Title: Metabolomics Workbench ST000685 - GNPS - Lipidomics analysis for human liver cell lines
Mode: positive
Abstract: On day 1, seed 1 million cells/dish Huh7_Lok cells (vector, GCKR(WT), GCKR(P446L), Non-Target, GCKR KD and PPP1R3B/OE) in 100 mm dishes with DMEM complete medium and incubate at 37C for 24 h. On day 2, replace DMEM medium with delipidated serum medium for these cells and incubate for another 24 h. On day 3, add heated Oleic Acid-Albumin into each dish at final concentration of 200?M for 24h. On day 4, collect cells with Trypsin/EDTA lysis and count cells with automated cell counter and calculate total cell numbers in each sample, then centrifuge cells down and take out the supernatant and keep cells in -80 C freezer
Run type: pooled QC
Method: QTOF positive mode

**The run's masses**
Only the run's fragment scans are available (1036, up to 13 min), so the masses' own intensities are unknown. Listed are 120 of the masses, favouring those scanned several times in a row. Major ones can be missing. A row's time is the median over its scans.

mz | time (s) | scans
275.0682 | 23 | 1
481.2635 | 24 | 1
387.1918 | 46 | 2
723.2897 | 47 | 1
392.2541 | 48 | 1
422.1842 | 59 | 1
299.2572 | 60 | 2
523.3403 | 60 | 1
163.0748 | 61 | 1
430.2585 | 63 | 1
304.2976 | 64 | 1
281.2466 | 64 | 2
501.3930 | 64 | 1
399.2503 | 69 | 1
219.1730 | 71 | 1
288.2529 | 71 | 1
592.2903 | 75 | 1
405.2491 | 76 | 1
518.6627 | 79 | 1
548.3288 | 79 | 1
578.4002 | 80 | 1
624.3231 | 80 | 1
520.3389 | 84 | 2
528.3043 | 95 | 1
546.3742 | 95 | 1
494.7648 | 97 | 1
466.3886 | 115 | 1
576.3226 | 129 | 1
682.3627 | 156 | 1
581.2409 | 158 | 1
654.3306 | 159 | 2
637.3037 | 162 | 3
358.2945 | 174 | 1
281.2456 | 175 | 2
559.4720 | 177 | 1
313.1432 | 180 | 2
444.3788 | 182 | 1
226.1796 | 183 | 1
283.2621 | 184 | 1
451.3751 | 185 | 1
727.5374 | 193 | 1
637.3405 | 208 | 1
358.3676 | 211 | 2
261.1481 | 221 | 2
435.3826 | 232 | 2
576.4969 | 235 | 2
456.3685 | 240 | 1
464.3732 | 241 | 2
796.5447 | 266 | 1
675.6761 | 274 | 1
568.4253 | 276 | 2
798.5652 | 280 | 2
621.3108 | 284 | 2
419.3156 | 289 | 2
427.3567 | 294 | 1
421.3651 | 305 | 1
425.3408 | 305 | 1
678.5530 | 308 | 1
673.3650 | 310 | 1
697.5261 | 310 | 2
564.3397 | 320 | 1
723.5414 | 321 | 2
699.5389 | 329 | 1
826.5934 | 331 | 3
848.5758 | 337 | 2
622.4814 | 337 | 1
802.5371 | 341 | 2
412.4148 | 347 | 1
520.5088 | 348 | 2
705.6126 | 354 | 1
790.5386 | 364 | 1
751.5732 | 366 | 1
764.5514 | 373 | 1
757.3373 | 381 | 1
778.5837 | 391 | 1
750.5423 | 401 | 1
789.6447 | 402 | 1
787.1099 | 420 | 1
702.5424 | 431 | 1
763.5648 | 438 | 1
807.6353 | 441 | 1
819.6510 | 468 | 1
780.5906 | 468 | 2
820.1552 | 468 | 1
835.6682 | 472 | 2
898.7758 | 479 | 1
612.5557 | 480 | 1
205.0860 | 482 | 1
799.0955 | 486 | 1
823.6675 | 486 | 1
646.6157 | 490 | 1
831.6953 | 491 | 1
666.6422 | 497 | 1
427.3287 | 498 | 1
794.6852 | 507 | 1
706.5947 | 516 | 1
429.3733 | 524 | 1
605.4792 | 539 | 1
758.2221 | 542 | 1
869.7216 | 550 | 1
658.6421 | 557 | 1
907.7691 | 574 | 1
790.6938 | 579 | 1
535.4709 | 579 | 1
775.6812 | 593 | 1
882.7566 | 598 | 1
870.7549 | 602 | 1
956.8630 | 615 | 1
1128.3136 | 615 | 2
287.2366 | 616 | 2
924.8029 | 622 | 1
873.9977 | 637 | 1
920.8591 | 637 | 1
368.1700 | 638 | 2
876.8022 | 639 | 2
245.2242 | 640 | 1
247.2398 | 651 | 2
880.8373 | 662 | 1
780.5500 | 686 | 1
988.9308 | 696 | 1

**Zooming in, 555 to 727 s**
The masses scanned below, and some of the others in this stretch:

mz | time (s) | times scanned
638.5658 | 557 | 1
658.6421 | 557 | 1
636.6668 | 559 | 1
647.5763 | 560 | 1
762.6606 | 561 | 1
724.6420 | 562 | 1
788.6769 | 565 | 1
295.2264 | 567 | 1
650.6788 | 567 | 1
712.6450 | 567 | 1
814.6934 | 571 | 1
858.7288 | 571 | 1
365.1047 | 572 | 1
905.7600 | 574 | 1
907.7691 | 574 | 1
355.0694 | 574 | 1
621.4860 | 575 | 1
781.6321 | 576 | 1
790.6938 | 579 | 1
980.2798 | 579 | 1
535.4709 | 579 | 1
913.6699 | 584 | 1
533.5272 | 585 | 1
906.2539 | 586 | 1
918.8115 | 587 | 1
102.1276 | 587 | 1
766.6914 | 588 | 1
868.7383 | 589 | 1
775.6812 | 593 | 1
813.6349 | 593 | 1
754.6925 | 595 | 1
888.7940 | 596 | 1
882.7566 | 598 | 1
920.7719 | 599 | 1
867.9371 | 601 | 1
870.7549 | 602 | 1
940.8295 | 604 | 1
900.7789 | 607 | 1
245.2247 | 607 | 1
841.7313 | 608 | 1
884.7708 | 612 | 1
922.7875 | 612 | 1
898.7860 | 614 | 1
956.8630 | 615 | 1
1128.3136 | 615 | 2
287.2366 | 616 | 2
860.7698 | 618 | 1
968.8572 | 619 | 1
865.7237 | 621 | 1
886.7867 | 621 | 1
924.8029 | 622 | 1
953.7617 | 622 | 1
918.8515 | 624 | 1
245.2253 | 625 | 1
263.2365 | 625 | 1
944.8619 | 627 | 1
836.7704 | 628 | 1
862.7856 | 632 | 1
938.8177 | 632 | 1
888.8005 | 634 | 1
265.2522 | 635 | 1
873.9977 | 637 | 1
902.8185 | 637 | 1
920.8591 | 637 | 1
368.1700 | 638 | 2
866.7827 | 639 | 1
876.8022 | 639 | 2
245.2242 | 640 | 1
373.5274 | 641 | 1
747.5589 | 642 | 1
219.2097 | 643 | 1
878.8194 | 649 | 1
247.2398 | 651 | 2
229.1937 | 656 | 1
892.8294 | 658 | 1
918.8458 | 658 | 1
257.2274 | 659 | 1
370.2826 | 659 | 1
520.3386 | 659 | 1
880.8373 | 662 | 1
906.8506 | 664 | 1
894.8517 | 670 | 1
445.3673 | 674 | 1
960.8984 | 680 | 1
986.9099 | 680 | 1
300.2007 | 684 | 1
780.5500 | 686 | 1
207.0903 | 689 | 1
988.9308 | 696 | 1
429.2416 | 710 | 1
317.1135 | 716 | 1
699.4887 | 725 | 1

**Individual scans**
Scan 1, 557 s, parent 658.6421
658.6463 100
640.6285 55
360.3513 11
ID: Reads as inorganic or metal-containing ion. This scan alone may not settle the call. Confidence 0.74.

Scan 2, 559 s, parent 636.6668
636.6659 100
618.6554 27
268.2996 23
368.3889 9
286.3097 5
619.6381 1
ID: [M+H]+ of C42H85NO2; a weak lead is N-[(2S,3R)-3-hydroxyoctadecan-2-yl]tetracosanamide, CCCCCCCCCCCCCCCCCCCCCCCC(=O)NC(C)C(O)CCCCCCCCCCCCCCC or something close to it. Confidence 0.53.
Fragment ions:
- 268.2996 C18H38N+
- 286.3097 C18H40NO+
- 368.3889 C24H50NO+
- 618.6554 C42H84NO+ loss of H2O
- 636.6659 precursor

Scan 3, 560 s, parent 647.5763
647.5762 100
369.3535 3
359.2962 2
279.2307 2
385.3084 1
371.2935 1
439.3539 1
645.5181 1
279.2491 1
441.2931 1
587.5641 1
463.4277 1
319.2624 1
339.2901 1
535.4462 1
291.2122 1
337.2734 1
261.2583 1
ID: Ion C45H75O2+, likely [M+H]+ of C45H74O2; structure open.

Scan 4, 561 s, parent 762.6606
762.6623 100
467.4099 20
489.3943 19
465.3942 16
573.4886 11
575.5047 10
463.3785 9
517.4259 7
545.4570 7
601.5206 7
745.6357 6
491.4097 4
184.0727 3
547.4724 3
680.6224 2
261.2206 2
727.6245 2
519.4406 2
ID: triacylglycerol; TG 44:3; C47H84O6; [M+NH4]+. Only the total of carbons and double bonds is known.
Fragment ions:
- 261.2206 C18H29O+
- 463.3785 C29H51O4+
- 465.3942 C29H53O4+
- 467.4099 C29H55O4+
- 489.3943 C31H53O4+
- 491.4097 C31H55O4+
- 517.4259 C33H57O4+
- 519.4406 C33H59O4+
- 545.4570 C35H61O4+
- 547.4724 C35H63O4+
- 573.4886 C37H65O4+
- 575.5047 C37H67O4+
- 601.5206 C39H69O4+
- 727.6245 C47H83O5+ loss of H2O + NH3
- 745.6357 C47H85O6+ loss of NH3
- 762.6623 precursor

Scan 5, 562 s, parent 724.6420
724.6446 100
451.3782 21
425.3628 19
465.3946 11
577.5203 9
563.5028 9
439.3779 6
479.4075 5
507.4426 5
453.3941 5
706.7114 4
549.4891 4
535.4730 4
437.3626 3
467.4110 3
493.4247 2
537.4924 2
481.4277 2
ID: Level 3: TG 41:1 | C44H82O6 | [M+NH4]+.
Fragment ions:
- 425.3628 C26H49O4+
- 437.3626 C27H49O4+
- 439.3779 C27H51O4+
- 451.3782 C28H51O4+
- 453.3941 C28H53O4+
- 465.3946 C29H53O4+
- 467.4110 C29H55O4+
- 479.4075 C30H55O4+
- 493.4247 C31H57O4+
- 507.4426 C32H59O4+
- 535.4730 C34H63O4+
- 549.4891 C35H65O4+
- 563.5028 C36H67O4+
- 577.5203 C37H69O4+
- 724.6446 precursor

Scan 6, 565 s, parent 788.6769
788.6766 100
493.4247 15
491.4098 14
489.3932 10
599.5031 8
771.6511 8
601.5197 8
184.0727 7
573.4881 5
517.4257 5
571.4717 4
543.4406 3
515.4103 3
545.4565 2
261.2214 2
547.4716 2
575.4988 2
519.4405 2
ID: triacylglycerol; TG 46:4; C49H86O6; [M+NH4]+. Only the total of carbons and double bonds is known.
Fragment ions:
- 261.2214 C18H29O+
- 489.3932 C31H53O4+
- 491.4098 C31H55O4+
- 493.4247 C31H57O4+
- 515.4103 C33H55O4+
- 517.4257 C33H57O4+
- 519.4405 C33H59O4+
- 543.4406 C35H59O4+
- 545.4565 C35H61O4+
- 547.4716 C35H63O4+
- 571.4717 C37H63O4+
- 573.4881 C37H65O4+
- 575.4988 C37H67O4+
- 599.5031 C39H67O4+
- 601.5197 C39H69O4+
- 771.6511 C49H87O6+ loss of NH3
- 788.6766 precursor

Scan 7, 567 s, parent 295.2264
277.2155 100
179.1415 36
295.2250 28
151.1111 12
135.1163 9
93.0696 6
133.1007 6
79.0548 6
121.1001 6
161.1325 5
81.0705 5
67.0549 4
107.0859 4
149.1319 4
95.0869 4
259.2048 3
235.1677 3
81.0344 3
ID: FA 18:3;O, C18H30O3, [M+H]+ (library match). Only the carbons, unsaturation and extra oxygens of the chain are known. Belongs to fatty acid.
Fragment ions:
- 79.0548 C6H7+
- 81.0705 C6H9+
- 93.0696 C7H9+
- 107.0859 C8H11+
- 121.1001 C9H13+
- 133.1007 C10H13+
- 135.1163 C10H15+
- 149.1319 C11H17+
- 151.1111 C10H15O+
- 161.1325 C12H17+
- 179.1415 C12H19O+
- 235.1677 C15H23O2+ loss of C3H8O
- 259.2048 C18H27O+ loss of 2 H2O
- 277.2155 C18H29O2+ loss of H2O
- 295.2250 precursor

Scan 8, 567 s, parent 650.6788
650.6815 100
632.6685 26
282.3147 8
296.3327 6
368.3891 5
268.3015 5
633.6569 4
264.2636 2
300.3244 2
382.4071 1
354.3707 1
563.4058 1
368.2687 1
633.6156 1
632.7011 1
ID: Ion C43H88NO2+, likely [M+H]+ of C43H87NO2; structure open. Confidence 0.92. Likely class: Sphingolipids.
Fragment ions:
- 282.3147 C19H40N+
- 300.3244 C19H42NO+
- 354.3707 C23H48NO+
- 368.3891 C24H50NO+
- 632.6685 C43H86NO+ loss of H2O
- 633.6569 C43H85O2+ loss of NH3
- 650.6815 precursor
Possible structures for C43H87NO2 [M+H]+ (probability):
- 0.08 CCCCCCCCCCCCCCCCCCCCCCCC(=O)NC(CC)C(O)CCCCCCCCCCCCCCC (in silico)
- 0.07 CCCCCCCCCCCCCCCCCCCCCCCC(=O)NC(C)C(O)CCCCCCCCCCCCCCCC (in silico)
- 0.85 other

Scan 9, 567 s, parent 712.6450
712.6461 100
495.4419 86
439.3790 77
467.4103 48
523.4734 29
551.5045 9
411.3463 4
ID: Lipid: TG 40:0 (C43H82O6, [M+NH4]+).
Fragment ions:
- 411.3463 C25H47O4+
- 439.3790 C27H51O4+
- 467.4103 C29H55O4+
- 495.4419 C31H59O4+
- 523.4734 C33H63O4+
- 551.5045 C35H67O4+
- 712.6461 precursor

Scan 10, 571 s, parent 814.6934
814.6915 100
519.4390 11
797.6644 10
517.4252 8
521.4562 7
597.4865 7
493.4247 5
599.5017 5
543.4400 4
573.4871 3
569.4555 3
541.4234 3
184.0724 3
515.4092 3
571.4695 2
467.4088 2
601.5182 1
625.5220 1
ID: triacylglycerol; TG 48:5; C51H88O6; [M+NH4]+. Only the total of carbons and double bonds is known.
Fragment ions:
- 467.4088 C29H55O4+
- 493.4247 C31H57O4+
- 515.4092 C33H55O4+
- 517.4252 C33H57O4+
- 519.4390 C33H59O4+
- 521.4562 C33H61O4+
- 541.4234 C35H57O4+
- 543.4400 C35H59O4+
- 569.4555 C37H61O4+
- 571.4695 C37H63O4+
- 573.4871 C37H65O4+
- 597.4865 C39H65O4+
- 599.5017 C39H67O4+
- 601.5182 C39H69O4+
- 797.6644 C51H89O6+ loss of NH3
- 814.6915 precursor

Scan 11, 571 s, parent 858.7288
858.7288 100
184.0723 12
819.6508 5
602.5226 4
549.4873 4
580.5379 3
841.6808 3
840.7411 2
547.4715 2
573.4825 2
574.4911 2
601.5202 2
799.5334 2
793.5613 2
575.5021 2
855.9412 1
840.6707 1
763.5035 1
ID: Level 3: PC O-42:1 | C50H100NO7P | [M+H]+.
Fragment ions:
- 184.0723 C5H15NO4P+
- 549.4873 C35H65O4+
- 574.4911 C33H69NO4P+
- 602.5226 C35H73NO4P+
- 858.7288 precursor

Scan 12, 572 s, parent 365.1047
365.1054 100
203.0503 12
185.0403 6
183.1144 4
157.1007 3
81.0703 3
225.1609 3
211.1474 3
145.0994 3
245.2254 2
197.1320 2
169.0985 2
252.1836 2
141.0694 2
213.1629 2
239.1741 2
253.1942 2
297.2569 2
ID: Best ion formula, uncertain: C12H22NaO11+. This scan alone may not settle the call.

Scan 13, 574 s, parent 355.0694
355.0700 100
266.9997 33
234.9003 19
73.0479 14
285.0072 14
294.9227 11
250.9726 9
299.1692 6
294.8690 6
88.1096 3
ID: Reads as siloxane background ion. Confidence 0.95.

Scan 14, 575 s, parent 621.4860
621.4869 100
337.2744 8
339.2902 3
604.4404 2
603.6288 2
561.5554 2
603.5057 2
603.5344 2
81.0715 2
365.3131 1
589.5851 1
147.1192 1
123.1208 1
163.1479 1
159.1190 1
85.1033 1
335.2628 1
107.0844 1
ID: Best ion formula, uncertain: C41H65O4+. This scan alone may not settle the call.

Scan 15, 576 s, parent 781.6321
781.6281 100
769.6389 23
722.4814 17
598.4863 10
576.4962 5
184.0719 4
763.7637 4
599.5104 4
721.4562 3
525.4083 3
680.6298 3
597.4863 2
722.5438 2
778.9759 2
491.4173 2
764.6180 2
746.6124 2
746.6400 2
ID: The ion is C48H86NaO6+. This ion alone may not settle the call.

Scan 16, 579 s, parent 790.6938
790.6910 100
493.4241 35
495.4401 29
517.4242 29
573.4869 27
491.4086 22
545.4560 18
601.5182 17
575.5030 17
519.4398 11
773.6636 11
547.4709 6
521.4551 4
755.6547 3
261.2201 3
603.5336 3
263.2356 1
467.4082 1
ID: triacylglycerol; TG 46:3; C49H88O6; [M+NH4]+.
Fragment ions:
- 261.2201 C18H29O+
- 491.4086 C31H55O4+
- 493.4241 C31H57O4+
- 495.4401 C31H59O4+
- 517.4242 C33H57O4+
- 519.4398 C33H59O4+
- 521.4551 C33H61O4+
- 545.4560 C35H61O4+
- 547.4709 C35H63O4+
- 573.4869 C37H65O4+
- 575.5030 C37H67O4+
- 601.5182 C39H69O4+
- 603.5336 C39H71O4+
- 755.6547 C49H87O5+ loss of H2O + NH3
- 773.6636 C49H89O6+ loss of NH3
- 790.6910 precursor

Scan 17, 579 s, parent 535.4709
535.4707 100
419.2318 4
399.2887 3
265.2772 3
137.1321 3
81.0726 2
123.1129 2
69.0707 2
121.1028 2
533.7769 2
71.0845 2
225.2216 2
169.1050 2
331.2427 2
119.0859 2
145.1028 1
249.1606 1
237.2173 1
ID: Low-mass fragments fit 137.1321 C10H17+, 119.0859 C9H11+, 71.0845 C5H11+, 69.0707 C5H9+. No confident formula. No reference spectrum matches.

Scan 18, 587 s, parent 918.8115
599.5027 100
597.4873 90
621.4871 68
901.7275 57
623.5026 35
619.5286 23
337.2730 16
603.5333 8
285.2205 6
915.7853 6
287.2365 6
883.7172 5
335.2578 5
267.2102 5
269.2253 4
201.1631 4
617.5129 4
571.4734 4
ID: Best ion formula, uncertain: C57H108NO7+.

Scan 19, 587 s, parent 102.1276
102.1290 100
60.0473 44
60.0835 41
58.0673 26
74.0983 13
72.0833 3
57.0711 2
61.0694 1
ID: Best ion formula, uncertain: C6H16N+. Much of the strong signal is not assigned to this ion.

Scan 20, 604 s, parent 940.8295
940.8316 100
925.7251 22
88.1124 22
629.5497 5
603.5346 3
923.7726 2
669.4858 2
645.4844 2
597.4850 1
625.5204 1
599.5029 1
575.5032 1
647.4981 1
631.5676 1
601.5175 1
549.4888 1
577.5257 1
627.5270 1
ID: Best ion formula, uncertain: C60H110NO6+. Confidence 0.90. Likely class: Glycerolipids.
Fragment ions:
- 575.5032 C37H67O4+
- 597.4850 C39H65O4+
- 599.5029 C39H67O4+
- 601.5175 C39H69O4+
- 603.5346 C39H71O4+
- 625.5204 C41H69O4+
- 629.5497 C41H73O4+
- 631.5676 C41H75O4+
- 940.8316 precursor

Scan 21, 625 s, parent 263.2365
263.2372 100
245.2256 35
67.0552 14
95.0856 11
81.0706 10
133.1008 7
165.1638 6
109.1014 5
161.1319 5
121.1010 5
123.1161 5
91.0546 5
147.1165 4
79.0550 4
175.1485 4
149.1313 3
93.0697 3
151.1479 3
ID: The ion is C18H31O+. Confidence 1.00. Likely class: Fatty Acyls.
Fragment ions:
- 79.0550 C6H7+
- 81.0706 C6H9+
- 91.0546 C7H7+
- 93.0697 C7H9+
- 95.0856 C7H11+
- 109.1014 C8H13+
- 121.1010 C9H13+
- 123.1161 C9H15+
- 133.1008 C10H13+
- 147.1165 C11H15+
- 149.1313 C11H17+
- 151.1479 C11H19+
- 161.1319 C12H17+
- 165.1638 C12H21+ loss of C6H10O
- 175.1485 C13H19+ loss of C5H12O
- 245.2256 C18H29+ loss of H2O
- 263.2372 precursor

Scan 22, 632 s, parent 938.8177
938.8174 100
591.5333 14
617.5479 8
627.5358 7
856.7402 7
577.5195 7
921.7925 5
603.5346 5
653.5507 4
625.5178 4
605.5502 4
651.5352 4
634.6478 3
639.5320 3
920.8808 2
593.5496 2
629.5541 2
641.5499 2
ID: The ion is C60H108NO6+. Confidence 0.97. Likely class: Glycerolipids.
Fragment ions:
- 577.5195 C37H69O4+
- 591.5333 C38H71O4+
- 593.5496 C38H73O4+
- 603.5346 C39H71O4+
- 605.5502 C39H73O4+
- 617.5479 C40H73O4+
- 625.5178 C41H69O4+
- 627.5358 C41H71O4+
- 634.6478 C42H84NO2+
- 639.5320 C42H71O4+
- 641.5499 C42H73O4+
- 651.5352 C43H71O4+
- 653.5507 C43H73O4+
- 856.7402 C54H98NO6+ loss of C6H10
- 921.7925 C60H105O6+ loss of NH3
- 938.8174 precursor

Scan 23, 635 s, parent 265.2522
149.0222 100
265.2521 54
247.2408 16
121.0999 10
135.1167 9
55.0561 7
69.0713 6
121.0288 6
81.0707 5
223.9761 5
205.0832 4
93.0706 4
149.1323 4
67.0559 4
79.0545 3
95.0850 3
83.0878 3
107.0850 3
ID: The ion is C18H33O+. Much of the strong signal is not assigned to this ion.

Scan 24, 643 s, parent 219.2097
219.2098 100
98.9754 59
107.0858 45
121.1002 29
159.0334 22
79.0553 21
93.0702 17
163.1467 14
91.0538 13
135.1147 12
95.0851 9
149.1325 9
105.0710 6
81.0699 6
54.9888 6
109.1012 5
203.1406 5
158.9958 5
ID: Best ion formula, uncertain: C16H27+. Confidence 0.71.
Fragment ions:
- 81.0699 C6H9+
- 91.0538 C7H7+
- 93.0702 C7H9+
- 95.0851 C7H11+
- 107.0858 C8H11+
- 109.1012 C8H13+
- 121.1002 C9H13+ loss of C7H14
- 149.1325 C11H17+ loss of C5H10
- 163.1467 C12H19+ loss of C4H8
- 219.2098 precursor

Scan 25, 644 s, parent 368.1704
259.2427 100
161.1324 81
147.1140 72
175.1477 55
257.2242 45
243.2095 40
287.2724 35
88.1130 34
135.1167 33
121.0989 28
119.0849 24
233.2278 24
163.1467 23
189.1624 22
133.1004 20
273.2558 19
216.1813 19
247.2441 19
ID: Low-mass fragments fit 161.1324 C12H17+, 135.1167 C10H15+, 133.1004 C10H13+, 119.0849 C9H11+. No confident formula. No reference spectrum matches.

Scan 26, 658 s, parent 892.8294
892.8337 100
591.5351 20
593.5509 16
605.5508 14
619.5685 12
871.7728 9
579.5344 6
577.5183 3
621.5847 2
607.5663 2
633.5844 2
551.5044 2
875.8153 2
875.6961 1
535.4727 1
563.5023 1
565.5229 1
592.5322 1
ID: triacylglycerol; TG 53:1; C56H106O6; [M+NH4]+.
Fragment ions:
- 535.4727 C34H63O4+
- 551.5044 C35H67O4+
- 563.5023 C36H67O4+
- 577.5183 C37H69O4+
- 579.5344 C37H71O4+
- 591.5351 C38H71O4+
- 592.5322 C37H70NO4+
- 593.5509 C38H73O4+
- 605.5508 C39H73O4+
- 607.5663 C39H75O4+
- 619.5685 C40H75O4+
- 892.8337 precursor

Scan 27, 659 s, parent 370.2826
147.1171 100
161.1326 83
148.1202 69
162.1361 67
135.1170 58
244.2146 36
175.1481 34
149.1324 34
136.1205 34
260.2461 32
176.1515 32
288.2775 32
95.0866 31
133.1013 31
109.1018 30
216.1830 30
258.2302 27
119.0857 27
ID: Low-mass fragments fit 161.1326 C12H17+, 149.1324 C11H17+, 147.1171 C11H15+, 135.1170 C10H15+, 133.1013 C10H13+, 119.0857 C9H11+, 109.1018 C8H13+. No confident formula. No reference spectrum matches.

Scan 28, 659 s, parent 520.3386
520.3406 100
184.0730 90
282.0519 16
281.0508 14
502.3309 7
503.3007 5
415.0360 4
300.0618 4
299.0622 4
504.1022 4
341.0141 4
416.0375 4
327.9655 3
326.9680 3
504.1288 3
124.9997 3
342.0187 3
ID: Tentatively the lipid LPC 18:2 (C26H50NO7P, [M+H]+). Confidence 0.59.
Fragment ions:
- 184.0730 C5H15NO4P+
- 502.3309 C26H49NO6P+ loss of H2O
- 520.3406 precursor

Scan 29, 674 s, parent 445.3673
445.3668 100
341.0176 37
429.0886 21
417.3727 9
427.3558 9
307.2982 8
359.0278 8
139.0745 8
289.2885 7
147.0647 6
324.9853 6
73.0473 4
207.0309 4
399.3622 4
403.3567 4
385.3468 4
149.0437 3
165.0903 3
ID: Reads as siloxane background ion. Confidence 0.95.

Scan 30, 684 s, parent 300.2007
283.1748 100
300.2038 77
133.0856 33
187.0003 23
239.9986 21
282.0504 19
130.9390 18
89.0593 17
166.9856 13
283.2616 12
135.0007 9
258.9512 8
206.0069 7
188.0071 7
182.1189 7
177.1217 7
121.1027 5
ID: Losses from the precursor: NH3 to 283.1748. Low-mass fragments fit 89.0593 C4H9O2+. Often a marker: 89.0593 (polyethylene glycol unit); isomers are possible. No confident formula. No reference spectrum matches.

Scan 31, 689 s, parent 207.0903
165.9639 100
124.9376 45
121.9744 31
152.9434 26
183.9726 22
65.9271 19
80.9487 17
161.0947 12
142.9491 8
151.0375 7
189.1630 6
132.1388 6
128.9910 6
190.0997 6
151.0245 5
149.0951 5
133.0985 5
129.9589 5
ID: Reads as inorganic or metal-containing ion. Confidence 0.80.

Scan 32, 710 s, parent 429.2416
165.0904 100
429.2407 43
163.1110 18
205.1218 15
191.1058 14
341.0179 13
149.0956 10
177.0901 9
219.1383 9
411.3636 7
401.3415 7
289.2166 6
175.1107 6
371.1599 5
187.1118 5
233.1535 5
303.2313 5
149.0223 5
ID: Tentative formulas, best first: C29H33O3+, score 0.18. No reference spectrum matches.

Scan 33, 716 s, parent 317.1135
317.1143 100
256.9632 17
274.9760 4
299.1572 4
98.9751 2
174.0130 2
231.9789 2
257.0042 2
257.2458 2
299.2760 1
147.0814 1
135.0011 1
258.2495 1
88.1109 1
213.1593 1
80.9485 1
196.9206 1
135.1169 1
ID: Low-mass fragments fit 135.1169 C10H15+, 88.1109 C5H14N+. No confident formula. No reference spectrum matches.

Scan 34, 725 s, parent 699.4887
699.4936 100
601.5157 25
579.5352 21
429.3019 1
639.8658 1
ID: Ion C37H73NaO8P+, likely [M+Na]+ of C37H73O8P; structure open. Confidence 0.80. Likely class: Glycerophospholipids.
Fragment ions:
- 601.5157 C37H70NaO4+ loss of H3PO4
- 699.4936 precursor

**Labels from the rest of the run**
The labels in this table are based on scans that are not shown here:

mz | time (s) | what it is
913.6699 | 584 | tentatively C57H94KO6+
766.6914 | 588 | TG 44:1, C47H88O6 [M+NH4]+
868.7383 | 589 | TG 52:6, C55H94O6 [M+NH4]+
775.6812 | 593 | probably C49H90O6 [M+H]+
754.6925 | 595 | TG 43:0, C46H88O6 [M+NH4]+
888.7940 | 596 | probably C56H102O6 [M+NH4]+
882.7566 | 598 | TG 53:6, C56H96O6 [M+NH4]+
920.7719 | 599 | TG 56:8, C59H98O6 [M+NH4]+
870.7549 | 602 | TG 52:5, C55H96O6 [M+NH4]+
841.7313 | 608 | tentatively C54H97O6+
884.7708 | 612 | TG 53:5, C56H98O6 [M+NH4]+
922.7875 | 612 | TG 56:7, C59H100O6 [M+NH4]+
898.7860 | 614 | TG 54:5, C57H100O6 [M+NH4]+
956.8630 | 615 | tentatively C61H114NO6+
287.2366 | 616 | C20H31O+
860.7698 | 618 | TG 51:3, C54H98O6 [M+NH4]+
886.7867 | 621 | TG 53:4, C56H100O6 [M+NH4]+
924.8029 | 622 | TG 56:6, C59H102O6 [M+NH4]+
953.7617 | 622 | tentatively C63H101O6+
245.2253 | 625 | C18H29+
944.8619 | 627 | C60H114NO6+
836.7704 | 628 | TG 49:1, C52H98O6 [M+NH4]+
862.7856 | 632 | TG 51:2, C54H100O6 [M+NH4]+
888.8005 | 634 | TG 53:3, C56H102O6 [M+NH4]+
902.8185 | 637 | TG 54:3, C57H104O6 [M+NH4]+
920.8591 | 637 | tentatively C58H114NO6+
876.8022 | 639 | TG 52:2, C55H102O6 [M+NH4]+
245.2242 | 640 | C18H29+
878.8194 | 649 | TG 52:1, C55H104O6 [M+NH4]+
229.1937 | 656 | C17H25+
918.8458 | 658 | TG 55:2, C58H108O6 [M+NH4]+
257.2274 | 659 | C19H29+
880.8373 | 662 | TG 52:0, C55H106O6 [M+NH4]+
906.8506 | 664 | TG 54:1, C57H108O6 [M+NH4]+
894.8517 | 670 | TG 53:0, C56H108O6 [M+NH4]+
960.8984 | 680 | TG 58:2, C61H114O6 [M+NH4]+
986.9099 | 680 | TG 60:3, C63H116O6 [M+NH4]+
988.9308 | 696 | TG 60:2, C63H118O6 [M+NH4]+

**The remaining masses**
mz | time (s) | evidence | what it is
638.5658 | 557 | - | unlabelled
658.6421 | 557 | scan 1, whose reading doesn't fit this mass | unlabelled
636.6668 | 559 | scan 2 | tentatively N-[(2S,3R)-3-hydroxyoctadecan-2-yl]tetracosanamide or an isomer, C42H85NO2 [M+H]+
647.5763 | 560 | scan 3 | probably C45H74O2 [M+H]+
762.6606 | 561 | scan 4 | TG 44:3, C47H84O6 [M+NH4]+
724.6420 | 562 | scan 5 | TG 41:1, C44H82O6 [M+NH4]+
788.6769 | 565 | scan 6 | TG 46:4, C49H86O6 [M+NH4]+
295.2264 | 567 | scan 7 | putatively FA 18:3;O, C18H30O3 [M+H]+
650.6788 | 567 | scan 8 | probably C43H87NO2 [M+H]+
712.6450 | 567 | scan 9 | TG 40:0, C43H82O6 [M+NH4]+
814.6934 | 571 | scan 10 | TG 48:5, C51H88O6 [M+NH4]+
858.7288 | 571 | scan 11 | PC O-42:1, C50H100NO7P [M+H]+
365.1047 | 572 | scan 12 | tentatively C12H22NaO11+
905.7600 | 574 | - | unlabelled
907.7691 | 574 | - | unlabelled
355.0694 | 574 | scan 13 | probably a siloxane background ion
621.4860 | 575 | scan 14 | tentatively C41H65O4+
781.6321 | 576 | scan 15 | probably C48H86NaO6+
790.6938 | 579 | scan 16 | TG 46:3, C49H88O6 [M+NH4]+
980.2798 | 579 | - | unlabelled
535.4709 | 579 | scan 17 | unlabelled
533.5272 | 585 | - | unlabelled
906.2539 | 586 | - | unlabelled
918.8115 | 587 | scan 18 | tentatively C57H108NO7+
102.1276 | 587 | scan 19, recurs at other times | tentatively C6H16N+ (the spectrum may be mixed) (perhaps background, or a peak's tail)
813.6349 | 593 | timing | probably [M+K]+ of the molecule that gives 775.6812 (C49H90O6)
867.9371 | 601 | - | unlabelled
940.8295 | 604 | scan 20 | tentatively C60H110NO6+
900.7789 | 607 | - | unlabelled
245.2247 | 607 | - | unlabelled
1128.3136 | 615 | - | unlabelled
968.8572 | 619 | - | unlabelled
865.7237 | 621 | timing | probably [M+Na]+ of the molecule that gives 860.7698 (TG 51:3)
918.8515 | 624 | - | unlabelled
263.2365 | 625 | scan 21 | C18H31O+
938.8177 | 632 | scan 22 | C60H108NO6+
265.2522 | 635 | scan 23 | probably C18H33O+ (the spectrum may be mixed)
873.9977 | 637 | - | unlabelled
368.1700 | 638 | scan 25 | unlabelled
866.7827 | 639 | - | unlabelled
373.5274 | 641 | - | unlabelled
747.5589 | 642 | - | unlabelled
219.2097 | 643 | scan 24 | tentatively C16H27+
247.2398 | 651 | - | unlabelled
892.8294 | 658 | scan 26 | TG 53:1, C56H106O6 [M+NH4]+
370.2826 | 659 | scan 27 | unlabelled
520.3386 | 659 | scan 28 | tentatively LPC 18:2, C26H50NO7P [M+H]+
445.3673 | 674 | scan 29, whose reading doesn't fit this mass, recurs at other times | unlabelled (perhaps background, or a peak's tail)
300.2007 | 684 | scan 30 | unlabelled
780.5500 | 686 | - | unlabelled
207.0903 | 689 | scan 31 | probably an inorganic or metal-containing ion
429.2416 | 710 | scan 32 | unlabelled
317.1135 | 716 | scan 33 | unlabelled
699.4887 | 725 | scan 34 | probably C37H73O8P [M+Na]+

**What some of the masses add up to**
- At 593 s, 2 masses probably come from one molecule, C49H90O6: 775.6812 [M+H]+ and 813.6349 [M+K]+.
- At 618 s, 2 masses probably come from one molecule, TG 51:3 (C54H98O6): 860.7698 [M+NH4]+ and 865.7237 [M+Na]+.